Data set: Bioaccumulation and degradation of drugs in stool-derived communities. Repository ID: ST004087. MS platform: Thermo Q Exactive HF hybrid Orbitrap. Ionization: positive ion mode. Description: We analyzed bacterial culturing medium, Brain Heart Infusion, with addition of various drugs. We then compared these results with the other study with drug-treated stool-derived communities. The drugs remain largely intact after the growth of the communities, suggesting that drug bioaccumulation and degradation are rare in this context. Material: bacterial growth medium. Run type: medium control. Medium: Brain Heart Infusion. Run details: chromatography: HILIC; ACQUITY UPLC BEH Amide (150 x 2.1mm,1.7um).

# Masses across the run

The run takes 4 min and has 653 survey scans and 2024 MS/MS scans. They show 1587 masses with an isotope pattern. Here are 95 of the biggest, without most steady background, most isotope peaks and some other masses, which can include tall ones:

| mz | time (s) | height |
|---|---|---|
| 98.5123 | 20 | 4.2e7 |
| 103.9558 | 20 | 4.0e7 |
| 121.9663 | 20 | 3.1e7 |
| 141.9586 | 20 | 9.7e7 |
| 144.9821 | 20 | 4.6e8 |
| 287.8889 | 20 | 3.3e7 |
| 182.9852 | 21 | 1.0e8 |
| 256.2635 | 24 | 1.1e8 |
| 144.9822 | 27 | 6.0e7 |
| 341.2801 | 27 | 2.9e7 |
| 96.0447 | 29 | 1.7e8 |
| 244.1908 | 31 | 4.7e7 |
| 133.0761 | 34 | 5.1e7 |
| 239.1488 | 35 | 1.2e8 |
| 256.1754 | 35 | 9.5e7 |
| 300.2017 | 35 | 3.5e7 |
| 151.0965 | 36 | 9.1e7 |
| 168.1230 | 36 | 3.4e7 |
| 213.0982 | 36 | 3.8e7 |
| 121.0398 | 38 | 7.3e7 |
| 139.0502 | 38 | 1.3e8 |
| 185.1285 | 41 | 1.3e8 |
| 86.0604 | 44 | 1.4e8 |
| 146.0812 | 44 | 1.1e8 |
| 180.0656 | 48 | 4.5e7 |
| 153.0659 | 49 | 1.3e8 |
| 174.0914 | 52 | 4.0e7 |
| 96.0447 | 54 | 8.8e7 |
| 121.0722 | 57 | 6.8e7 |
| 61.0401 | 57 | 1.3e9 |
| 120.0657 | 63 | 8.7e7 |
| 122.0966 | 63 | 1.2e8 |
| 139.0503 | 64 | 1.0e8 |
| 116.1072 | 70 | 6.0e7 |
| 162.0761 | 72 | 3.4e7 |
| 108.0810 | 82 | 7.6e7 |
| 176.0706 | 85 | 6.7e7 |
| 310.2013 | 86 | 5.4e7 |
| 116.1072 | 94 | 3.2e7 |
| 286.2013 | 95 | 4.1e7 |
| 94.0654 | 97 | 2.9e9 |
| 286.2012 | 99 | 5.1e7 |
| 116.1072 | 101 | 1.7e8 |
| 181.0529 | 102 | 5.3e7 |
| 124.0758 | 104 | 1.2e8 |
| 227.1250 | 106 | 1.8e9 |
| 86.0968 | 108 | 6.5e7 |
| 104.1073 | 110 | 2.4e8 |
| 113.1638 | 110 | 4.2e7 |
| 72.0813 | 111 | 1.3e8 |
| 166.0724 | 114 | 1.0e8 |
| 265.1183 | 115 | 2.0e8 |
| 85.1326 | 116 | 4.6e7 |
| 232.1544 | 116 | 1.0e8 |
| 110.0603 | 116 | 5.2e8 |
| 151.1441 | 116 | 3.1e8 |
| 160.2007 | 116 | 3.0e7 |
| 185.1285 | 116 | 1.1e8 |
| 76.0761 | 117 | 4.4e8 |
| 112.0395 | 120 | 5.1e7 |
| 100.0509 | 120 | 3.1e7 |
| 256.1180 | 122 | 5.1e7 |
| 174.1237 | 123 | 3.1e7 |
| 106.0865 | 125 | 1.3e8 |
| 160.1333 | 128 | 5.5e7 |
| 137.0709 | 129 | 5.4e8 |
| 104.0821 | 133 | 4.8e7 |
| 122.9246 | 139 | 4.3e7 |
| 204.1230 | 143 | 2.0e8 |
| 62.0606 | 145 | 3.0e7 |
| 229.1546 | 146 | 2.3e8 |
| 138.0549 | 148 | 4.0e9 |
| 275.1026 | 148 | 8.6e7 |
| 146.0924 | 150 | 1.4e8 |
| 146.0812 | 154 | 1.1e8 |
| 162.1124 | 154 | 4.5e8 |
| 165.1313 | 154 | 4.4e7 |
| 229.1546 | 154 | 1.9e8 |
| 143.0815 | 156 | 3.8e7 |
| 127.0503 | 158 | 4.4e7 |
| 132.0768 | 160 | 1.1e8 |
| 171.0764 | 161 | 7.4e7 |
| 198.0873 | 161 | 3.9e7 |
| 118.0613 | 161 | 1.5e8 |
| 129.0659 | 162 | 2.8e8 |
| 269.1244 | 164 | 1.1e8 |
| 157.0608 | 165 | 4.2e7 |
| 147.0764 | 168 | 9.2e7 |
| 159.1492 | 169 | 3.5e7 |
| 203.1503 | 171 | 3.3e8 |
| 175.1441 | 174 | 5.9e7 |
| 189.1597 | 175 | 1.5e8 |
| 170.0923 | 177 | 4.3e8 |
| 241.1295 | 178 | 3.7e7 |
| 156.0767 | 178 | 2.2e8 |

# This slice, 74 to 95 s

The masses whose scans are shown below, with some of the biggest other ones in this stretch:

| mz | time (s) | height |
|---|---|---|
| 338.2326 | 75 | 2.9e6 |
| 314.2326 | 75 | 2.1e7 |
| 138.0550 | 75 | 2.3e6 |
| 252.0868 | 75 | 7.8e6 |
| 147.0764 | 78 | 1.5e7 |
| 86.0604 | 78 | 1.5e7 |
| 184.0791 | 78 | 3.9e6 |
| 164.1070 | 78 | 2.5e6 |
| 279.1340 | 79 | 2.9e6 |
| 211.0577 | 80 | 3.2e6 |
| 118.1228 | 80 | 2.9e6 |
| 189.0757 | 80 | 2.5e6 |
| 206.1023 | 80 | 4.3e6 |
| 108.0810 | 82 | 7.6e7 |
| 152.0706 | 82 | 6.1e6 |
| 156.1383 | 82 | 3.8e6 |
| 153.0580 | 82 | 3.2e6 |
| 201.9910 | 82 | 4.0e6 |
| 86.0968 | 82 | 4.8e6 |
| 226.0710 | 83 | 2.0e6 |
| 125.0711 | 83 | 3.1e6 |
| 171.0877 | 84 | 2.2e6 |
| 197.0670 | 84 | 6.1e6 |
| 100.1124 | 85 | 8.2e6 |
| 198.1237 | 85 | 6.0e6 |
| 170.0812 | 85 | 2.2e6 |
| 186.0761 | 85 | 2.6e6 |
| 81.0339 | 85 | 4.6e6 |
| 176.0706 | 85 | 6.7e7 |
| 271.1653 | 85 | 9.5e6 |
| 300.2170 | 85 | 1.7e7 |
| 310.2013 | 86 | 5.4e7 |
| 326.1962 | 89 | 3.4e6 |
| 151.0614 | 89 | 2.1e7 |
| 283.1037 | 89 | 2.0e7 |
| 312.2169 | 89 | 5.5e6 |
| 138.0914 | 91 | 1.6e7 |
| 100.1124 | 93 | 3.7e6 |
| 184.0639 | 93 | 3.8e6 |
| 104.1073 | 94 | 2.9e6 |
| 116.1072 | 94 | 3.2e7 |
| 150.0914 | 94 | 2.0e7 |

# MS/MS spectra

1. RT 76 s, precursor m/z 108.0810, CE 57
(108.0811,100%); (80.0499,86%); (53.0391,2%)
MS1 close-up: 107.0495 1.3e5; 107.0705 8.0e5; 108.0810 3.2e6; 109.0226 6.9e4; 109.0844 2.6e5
The ion is C7H10N+. Estimated probability 1.00.
Possible structures for C7H9N [M+H]+ (probability): 3-ethylpyridine, CCc1cccnc1: 14% | something else: 86%
Fragment ions: 108.0811 = C7H10N+ precursor | 80.0499 = C5H6N+ (loss of C2H4)

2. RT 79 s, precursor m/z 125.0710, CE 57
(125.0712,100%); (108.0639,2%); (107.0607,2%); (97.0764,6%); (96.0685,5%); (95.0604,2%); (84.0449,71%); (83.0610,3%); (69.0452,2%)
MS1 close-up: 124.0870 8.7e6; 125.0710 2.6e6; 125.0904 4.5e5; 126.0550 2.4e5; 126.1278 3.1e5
The ion is C6H9N2O+. Estimated probability 1.00.
Fragment ions: 125.0712 = C6H9N2O+ precursor | 97.0764 = C5H9N2+ (loss of CO) | 84.0449 = C4H6NO+ (loss of C2H3N) | 83.0610 = C4H7N2+ (loss of C2H2O)

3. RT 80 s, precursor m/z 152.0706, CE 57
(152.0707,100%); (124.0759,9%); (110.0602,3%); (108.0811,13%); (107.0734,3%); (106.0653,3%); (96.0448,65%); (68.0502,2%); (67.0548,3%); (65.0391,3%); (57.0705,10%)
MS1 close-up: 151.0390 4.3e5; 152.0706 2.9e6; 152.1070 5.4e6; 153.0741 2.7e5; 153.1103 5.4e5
The ion is C8H10NO2+. Estimated probability 1.00. Likely class: Pyridines and derivatives.
Fragment ions: 152.0707 = C8H10NO2+ precursor | 124.0759 = C7H10NO+ (loss of CO) | 110.0602 = C6H8NO+ (loss of C2H2O) | 108.0811 = C7H10N+ (loss of CO2) | 106.0653 = C7H8N+ (loss of CH2O2) | 96.0448 = C5H6NO+ (loss of C3H4O) | 67.0548 = C5H7+ (loss of C3H3NO2) | 65.0391 = C5H5+ (loss of C3H5NO2)

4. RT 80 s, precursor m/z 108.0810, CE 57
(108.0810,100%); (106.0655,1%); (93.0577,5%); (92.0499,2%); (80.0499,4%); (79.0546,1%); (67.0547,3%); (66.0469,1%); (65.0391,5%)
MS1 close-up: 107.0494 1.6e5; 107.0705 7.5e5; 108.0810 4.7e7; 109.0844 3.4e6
The ion is C7H10N+. Estimated probability 1.00. Likely class: Pyridines and derivatives.
Fragment ions: 108.0810 = C7H10N+ precursor | 93.0577 = C6H7N+• | 92.0499 = C6H6N+ (loss of CH4) | 80.0499 = C5H6N+ (loss of C2H4) | 79.0546 = C6H7+ (loss of CH3N) | 67.0547 = C5H7+ (loss of C2H3N) | 65.0391 = C5H5+ (loss of C2H5N)

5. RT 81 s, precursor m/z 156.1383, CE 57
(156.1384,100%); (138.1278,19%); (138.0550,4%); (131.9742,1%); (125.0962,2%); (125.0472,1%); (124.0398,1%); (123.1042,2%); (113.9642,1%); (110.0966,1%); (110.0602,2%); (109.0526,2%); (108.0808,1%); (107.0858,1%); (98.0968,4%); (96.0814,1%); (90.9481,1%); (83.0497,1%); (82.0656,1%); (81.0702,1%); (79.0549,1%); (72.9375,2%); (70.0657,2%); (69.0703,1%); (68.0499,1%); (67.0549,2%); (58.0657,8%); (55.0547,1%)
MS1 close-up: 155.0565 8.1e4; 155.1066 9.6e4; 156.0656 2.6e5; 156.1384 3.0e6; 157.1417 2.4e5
Ion C9H18NO+, likely [M+H]+ of C9H17NO; structure open. Estimated probability 0.89.
Possible structures for C9H17NO [M+H]+ (probability): 1-(1-methylpiperidin-4-yl)propan-1-one, CCC(=O)C1CCN(C)CC1: 25% | something else: 75%
Fragment ions: 156.1384 = C9H18NO+ precursor | 138.1278 = C9H16N+ (loss of H2O) | 125.0962 = C8H13O+ (loss of CH5N) | 110.0966 = C7H12N+ (loss of C2H6O) | 108.0808 = C7H10N+ | 107.0858 = C8H11+ | 98.0968 = C6H12N+ (loss of C3H6O) | 96.0814 = C6H10N+ (loss of C3H8O) | 83.0497 = C5H7O+ (loss of C4H11N) | 82.0656 = C5H8N+ (loss of C4H10O) | 81.0702 = C6H9+ (loss of C3H9NO) | 79.0549 = C6H7+ | 70.0657 = C4H8N+ (loss of C5H10O) | 69.0703 = C5H9+ (loss of C4H9NO) | 68.0499 = C4H6N+ (loss of C5H12O) | 67.0549 = C5H7+ (loss of C4H11NO) | 58.0657 = C3H8N+ (loss of C6H10O) | 55.0547 = C4H7+ (loss of C5H11NO)

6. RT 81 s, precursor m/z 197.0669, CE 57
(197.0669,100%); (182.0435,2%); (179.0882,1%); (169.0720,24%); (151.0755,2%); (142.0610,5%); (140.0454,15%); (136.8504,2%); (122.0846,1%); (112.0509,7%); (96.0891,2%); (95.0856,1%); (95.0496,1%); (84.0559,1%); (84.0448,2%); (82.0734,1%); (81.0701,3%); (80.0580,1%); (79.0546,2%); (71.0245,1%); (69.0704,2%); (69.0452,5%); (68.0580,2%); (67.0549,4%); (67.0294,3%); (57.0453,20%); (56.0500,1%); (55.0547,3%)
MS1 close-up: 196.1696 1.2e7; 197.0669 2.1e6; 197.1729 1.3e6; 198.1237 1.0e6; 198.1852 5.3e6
Ion C7H9N4O3+, likely [M+H]+ of C7H8N4O3; structure open. Estimated probability 1.00.
Possible structures for C7H8N4O3 [M+H]+ (probability): 1,3-dimethyluric acid, Cn1c(=O)c2[nH]c(=O)[nH]c2n(C)c1=O: 48% | 1,9-dimethyluric acid, Cn1c(=O)[nH]c2c([nH]c(=O)n2C)c1=O: 18% | 1,7-dimethyluric acid, Cn1c(=O)[nH]c2[nH]c(=O)n(C)c2c1=O: 9% | something else: 25%
Fragment ions: 197.0669 = C7H9N4O3+ precursor | 169.0720 = C6H9N4O2+ (loss of CO) | 142.0610 = C5H8N3O2+ (loss of C2HNO) | 140.0454 = C5H6N3O2+ (loss of C2H3NO) | 112.0509 = C4H6N3O+ (loss of C3H3NO2) | 84.0559 = C3H6N3+ (loss of C4H3NO3) | 84.0448 = C4H6NO+ (loss of C3H3N3O2) | 71.0245 = C2H3N2O+ (loss of C5H6N2O2) | 69.0704 = C5H9+ (loss of C2N4O3) | 69.0452 = C3H5N2+ (loss of C4H4N2O3) | 67.0549 = C5H7+ (loss of C2H2N4O3) | 67.0294 = C3H3N2+ (loss of C4H6N2O3) | 57.0453 = C2H5N2+ (loss of C5H4N2O3) | 56.0500 = C3H6N+ (loss of C4H3N3O3) | 55.0547 = C4H7+ (loss of C3H2N4O3)

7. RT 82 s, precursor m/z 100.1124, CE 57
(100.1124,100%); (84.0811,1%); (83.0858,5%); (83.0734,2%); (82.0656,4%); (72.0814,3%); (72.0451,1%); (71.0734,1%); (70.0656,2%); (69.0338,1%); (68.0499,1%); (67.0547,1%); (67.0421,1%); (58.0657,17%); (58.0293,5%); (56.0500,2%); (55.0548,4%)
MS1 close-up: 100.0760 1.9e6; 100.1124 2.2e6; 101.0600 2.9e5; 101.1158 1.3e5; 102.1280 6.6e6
Tentatively Cyclohexylamine, NC1CCCCC1 (C6H13N, [M+H]+). Estimated probability 0.66. Likely class: Organonitrogen compounds.
Possible structures for C6H13N [M+H]+ (probability): Cyclohexylamine, NC1CCCCC1: 66% | something else: 34%
Fragment ions: 100.1124 = C6H14N+ precursor | 83.0858 = C6H11+ (loss of NH3) | 72.0814 = C4H10N+ (loss of C2H4) | 70.0656 = C4H8N+ (loss of C2H6) | 58.0657 = C3H8N+ (loss of C3H6) | 56.0500 = C3H6N+ (loss of C3H8) | 55.0548 = C4H7+ (loss of C2H7N)

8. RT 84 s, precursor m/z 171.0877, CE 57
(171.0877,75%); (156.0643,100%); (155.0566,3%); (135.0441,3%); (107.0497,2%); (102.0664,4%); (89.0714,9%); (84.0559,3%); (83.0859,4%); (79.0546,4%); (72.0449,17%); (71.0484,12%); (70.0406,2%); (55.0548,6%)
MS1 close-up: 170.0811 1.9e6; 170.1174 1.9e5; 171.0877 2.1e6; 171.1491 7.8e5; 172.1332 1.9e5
The ion is C6H11N4O2+. Estimated probability 1.00.
Fragment ions: 171.0877 = C6H11N4O2+ precursor | 156.0643 = C5H8N4O2+• | 89.0714 = C3H9N2O+ (loss of C3H2N2O) | 72.0449 = C3H6NO+ (loss of C3H5N3O) | 55.0548 = C4H7+ (loss of C2H4N4O2)

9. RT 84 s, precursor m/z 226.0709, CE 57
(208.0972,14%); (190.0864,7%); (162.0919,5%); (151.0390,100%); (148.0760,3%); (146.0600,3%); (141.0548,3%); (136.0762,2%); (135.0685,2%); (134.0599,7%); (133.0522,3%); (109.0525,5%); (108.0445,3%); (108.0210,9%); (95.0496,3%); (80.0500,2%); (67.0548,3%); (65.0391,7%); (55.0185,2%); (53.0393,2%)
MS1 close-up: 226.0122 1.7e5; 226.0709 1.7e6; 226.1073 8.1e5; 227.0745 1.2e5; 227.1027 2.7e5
The ion is C10H12NO5+. Estimated probability 0.97. Likely class: Carboxylic acids and derivatives.
Fragment ions: 151.0390 = C8H7O3+ (loss of C2H5NO2) | 134.0599 = C8H8NO+ (loss of C2H4O4) | 65.0391 = C5H5+ (loss of C5H7NO5)

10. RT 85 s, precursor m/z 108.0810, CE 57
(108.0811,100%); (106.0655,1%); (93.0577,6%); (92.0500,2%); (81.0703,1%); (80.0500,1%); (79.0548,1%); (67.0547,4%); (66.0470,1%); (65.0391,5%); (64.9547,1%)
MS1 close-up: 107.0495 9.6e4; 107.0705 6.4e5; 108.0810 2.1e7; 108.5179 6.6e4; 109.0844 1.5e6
The ion is C7H10N+. Estimated probability 1.00.
Fragment ions: 108.0811 = C7H10N+ precursor | 93.0577 = C6H7N+• | 92.0500 = C6H6N+ (loss of CH4) | 81.0703 = C6H9+ (loss of HCN) | 80.0500 = C5H6N+ (loss of C2H4) | 79.0548 = C6H7+ (loss of CH3N) | 67.0547 = C5H7+ (loss of C2H3N) | 65.0391 = C5H5+ (loss of C2H5N)

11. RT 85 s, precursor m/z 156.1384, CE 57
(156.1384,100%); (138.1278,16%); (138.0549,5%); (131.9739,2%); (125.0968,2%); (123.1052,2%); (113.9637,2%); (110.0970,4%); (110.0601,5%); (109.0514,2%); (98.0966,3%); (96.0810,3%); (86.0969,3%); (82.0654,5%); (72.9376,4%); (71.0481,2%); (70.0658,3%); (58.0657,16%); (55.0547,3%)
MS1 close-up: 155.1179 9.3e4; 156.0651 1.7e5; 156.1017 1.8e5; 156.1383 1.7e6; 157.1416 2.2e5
The ion is C9H18NO+. Estimated probability 0.96.
Possible structures (probability): tashiromine, OCC1CCCN2CCCC12 as [M+H]+: 8% | 1,2-dimethyl-1-azoniabicyclo[2.2.2]octan-3-ol, CC1C(O)C2CC[N+]1(C)CC2 as [M]+: 5% | 2,8-dimethyl-8-azabicyclo[3.2.1]octan-3-ol, CC1C(O)CC2CCC1N2C as [M+H]+: 4% | something else: 83%
Fragment ions: 156.1384 = C9H18NO+ precursor | 138.1278 = C9H16N+ (loss of H2O) | 125.0968 = C8H13O+ (loss of CH5N) | 110.0970 = C7H12N+ (loss of C2H6O) | 98.0966 = C6H12N+ (loss of C3H6O) | 96.0810 = C6H10N+ (loss of C3H8O) | 86.0969 = C5H12N+ (loss of C4H6O) | 82.0654 = C5H8N+ (loss of C4H10O) | 70.0658 = C4H8N+ (loss of C5H10O) | 58.0657 = C3H8N+ (loss of C6H10O) | 55.0547 = C4H7+ (loss of C5H11NO)

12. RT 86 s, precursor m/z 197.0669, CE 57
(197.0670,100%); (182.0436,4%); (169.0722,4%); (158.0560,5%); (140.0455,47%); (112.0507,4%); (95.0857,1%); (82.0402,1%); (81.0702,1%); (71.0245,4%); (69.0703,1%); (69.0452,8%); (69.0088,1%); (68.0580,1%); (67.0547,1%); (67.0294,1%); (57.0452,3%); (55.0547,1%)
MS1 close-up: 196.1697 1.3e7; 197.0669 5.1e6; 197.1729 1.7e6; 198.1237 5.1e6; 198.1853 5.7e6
Ion C7H9N4O3+, likely [M+H]+ of C7H8N4O3; structure open. Estimated probability 0.96.
Possible structures for C7H8N4O3 [M+H]+ (probability): 1,7-dimethyluric acid, Cn1c(=O)[nH]c2[nH]c(=O)n(C)c2c1=O: 18% | something else: 82%
Fragment ions: 197.0670 = C7H9N4O3+ precursor | 169.0722 = C6H9N4O2+ (loss of CO) | 158.0560 = C5H8N3O3+ (loss of C2HN) | 140.0455 = C5H6N3O2+ (loss of C2H3NO) | 112.0507 = C4H6N3O+ (loss of C3H3NO2) | 71.0245 = C2H3N2O+ (loss of C5H6N2O2) | 69.0452 = C3H5N2+ (loss of C4H4N2O3) | 57.0452 = C2H5N2+ (loss of C5H4N2O3)

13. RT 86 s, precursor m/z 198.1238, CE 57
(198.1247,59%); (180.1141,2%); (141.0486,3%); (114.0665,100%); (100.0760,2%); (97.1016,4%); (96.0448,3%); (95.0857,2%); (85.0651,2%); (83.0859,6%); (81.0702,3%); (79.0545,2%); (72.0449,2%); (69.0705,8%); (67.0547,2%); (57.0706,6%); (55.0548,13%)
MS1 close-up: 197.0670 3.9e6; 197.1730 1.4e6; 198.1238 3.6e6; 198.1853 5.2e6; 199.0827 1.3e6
Ion C9H16N3O2+, likely [M+H]+ of C9H15N3O2; structure open. Estimated probability 0.78. The spectrum may be mixed.
Fragment ions: 198.1247 = C9H16N3O2+ precursor | 114.0665 = C4H8N3O+ (loss of C5H8O) | 83.0859 = C6H11+ (loss of C3H5N3O2) | 69.0705 = C5H9+ (loss of C4H7N3O2) | 57.0706 = C4H9+ (loss of C5H7N3O2) | 55.0548 = C4H7+ (loss of C5H9N3O2)

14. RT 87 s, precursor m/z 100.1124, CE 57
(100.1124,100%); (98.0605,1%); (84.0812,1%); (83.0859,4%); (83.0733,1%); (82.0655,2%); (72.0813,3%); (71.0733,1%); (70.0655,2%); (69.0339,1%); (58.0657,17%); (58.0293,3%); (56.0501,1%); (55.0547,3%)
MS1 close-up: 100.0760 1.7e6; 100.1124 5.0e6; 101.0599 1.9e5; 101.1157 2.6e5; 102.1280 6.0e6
Tentatively Cyclohexylamine, NC1CCCCC1 (C6H13N, [M+H]+). Estimated probability 0.66. Likely class: Organonitrogen compounds.
Possible structures for C6H13N [M+H]+ (probability): Cyclohexylamine, NC1CCCCC1: 66% | something else: 34%
Fragment ions: 100.1124 = C6H14N+ precursor | 84.0812 = C5H10N+ (loss of CH4) | 83.0859 = C6H11+ (loss of NH3) | 72.0813 = C4H10N+ (loss of C2H4) | 70.0655 = C4H8N+ (loss of C2H6) | 58.0657 = C3H8N+ (loss of C3H6) | 56.0501 = C3H6N+ (loss of C3H8) | 55.0547 = C4H7+ (loss of C2H7N)

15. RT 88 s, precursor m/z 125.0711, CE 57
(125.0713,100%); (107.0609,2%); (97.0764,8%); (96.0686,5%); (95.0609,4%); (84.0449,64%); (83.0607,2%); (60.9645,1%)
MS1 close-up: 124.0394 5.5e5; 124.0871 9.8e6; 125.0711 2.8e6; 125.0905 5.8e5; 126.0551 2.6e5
The ion is C6H9N2O+. Estimated probability 1.00.
Fragment ions: 125.0713 = C6H9N2O+ precursor | 97.0764 = C5H9N2+ (loss of CO) | 95.0609 = C5H7N2+ (loss of CH2O) | 84.0449 = C4H6NO+ (loss of C2H3N)

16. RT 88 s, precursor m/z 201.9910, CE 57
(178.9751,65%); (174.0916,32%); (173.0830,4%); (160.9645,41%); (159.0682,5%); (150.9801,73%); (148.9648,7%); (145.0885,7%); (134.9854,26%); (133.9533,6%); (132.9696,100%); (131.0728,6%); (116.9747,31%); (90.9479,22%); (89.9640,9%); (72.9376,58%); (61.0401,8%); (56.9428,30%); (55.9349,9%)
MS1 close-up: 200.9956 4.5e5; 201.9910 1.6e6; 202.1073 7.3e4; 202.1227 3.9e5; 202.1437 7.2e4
Reads as inorganic or metal-containing ion. Estimated probability 0.80.

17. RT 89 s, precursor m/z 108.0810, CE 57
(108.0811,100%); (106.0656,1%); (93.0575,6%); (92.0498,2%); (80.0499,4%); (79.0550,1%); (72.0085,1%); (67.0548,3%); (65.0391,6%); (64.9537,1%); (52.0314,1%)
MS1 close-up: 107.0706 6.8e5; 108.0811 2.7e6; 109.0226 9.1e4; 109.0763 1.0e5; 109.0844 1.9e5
The ion is C7H10N+. Estimated probability 1.00. Likely class: Pyridines and derivatives.
Fragment ions: 108.0811 = C7H10N+ precursor | 93.0575 = C6H7N+• | 92.0498 = C6H6N+ (loss of CH4) | 80.0499 = C5H6N+ (loss of C2H4) | 79.0550 = C6H7+ (loss of CH3N) | 67.0548 = C5H7+ (loss of C2H3N) | 65.0391 = C5H5+ (loss of C2H5N)

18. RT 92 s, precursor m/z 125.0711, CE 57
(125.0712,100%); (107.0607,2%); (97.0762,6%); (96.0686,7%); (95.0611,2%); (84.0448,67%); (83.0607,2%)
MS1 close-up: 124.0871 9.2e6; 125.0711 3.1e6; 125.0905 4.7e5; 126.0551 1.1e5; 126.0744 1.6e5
The ion is C6H9N2O+. Estimated probability 1.00.
Fragment ions: 125.0712 = C6H9N2O+ precursor | 97.0762 = C5H9N2+ (loss of CO) | 84.0448 = C4H6NO+ (loss of C2H3N)

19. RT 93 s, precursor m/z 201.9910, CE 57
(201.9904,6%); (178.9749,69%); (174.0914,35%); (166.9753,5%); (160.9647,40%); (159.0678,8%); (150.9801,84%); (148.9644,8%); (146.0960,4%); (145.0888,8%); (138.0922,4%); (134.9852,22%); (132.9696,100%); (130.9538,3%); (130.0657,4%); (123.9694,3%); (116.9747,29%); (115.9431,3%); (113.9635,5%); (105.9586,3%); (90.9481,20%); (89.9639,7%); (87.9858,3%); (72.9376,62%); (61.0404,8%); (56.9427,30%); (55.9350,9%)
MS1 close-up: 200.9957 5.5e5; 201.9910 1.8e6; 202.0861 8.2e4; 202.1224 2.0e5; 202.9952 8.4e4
Reads as inorganic or metal-containing ion. Estimated probability 0.80.

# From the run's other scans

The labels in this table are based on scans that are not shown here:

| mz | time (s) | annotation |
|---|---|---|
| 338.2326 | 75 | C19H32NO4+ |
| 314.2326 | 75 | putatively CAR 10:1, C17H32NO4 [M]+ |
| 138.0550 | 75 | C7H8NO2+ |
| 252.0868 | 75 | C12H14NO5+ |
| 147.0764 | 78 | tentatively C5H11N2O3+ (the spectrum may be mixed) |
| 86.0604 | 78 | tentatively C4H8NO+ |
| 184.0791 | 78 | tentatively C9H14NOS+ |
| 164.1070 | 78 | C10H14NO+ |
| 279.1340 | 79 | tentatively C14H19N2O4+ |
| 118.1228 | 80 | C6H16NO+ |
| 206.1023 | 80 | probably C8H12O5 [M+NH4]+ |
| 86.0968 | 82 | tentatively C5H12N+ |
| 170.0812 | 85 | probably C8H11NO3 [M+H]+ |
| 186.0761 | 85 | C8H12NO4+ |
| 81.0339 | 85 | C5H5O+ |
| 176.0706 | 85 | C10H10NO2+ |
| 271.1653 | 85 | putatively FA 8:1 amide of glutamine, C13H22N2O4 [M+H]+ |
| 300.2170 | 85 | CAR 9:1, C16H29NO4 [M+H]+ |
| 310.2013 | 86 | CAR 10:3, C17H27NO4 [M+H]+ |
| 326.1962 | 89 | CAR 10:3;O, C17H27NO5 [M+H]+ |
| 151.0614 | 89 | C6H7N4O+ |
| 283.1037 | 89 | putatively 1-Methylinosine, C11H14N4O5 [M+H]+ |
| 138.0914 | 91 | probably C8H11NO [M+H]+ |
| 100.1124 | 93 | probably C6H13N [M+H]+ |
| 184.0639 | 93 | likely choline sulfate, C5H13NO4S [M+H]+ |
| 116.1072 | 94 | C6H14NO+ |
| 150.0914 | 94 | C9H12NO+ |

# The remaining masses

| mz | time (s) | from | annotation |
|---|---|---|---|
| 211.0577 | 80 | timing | probably [M+Na]+ of the molecule that gives 206.1023 (C8H12O5) |
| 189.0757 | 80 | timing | probably [M+H]+ of the molecule that gives 206.1023 (C8H12O5) |
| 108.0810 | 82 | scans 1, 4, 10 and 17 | C7H10N+ |
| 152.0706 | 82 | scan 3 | C8H10NO2+ |
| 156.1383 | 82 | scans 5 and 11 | probably C9H17NO [M+H]+ |
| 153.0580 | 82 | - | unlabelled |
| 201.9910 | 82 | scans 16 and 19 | probably an inorganic or metal-containing ion |
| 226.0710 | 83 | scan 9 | C10H12NO5+ |
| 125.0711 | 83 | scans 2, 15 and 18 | C6H9N2O+ |
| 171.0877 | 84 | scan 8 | C6H11N4O2+ |
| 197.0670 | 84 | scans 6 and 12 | probably C7H8N4O3 [M+H]+ |
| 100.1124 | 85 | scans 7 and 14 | tentatively Cyclohexylamine, C6H13N [M+H]+, usually a lab contaminant |
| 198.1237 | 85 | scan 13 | probably C9H15N3O2 [M+H]+ (the spectrum may be mixed) |
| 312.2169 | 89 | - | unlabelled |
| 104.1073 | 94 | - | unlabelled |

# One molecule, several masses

- At 80 s, 3 masses probably come from one molecule, C8H12O5: 206.1023 [M+NH4]+, 189.0757 [M+H]+ and 211.0577 [M+Na]+.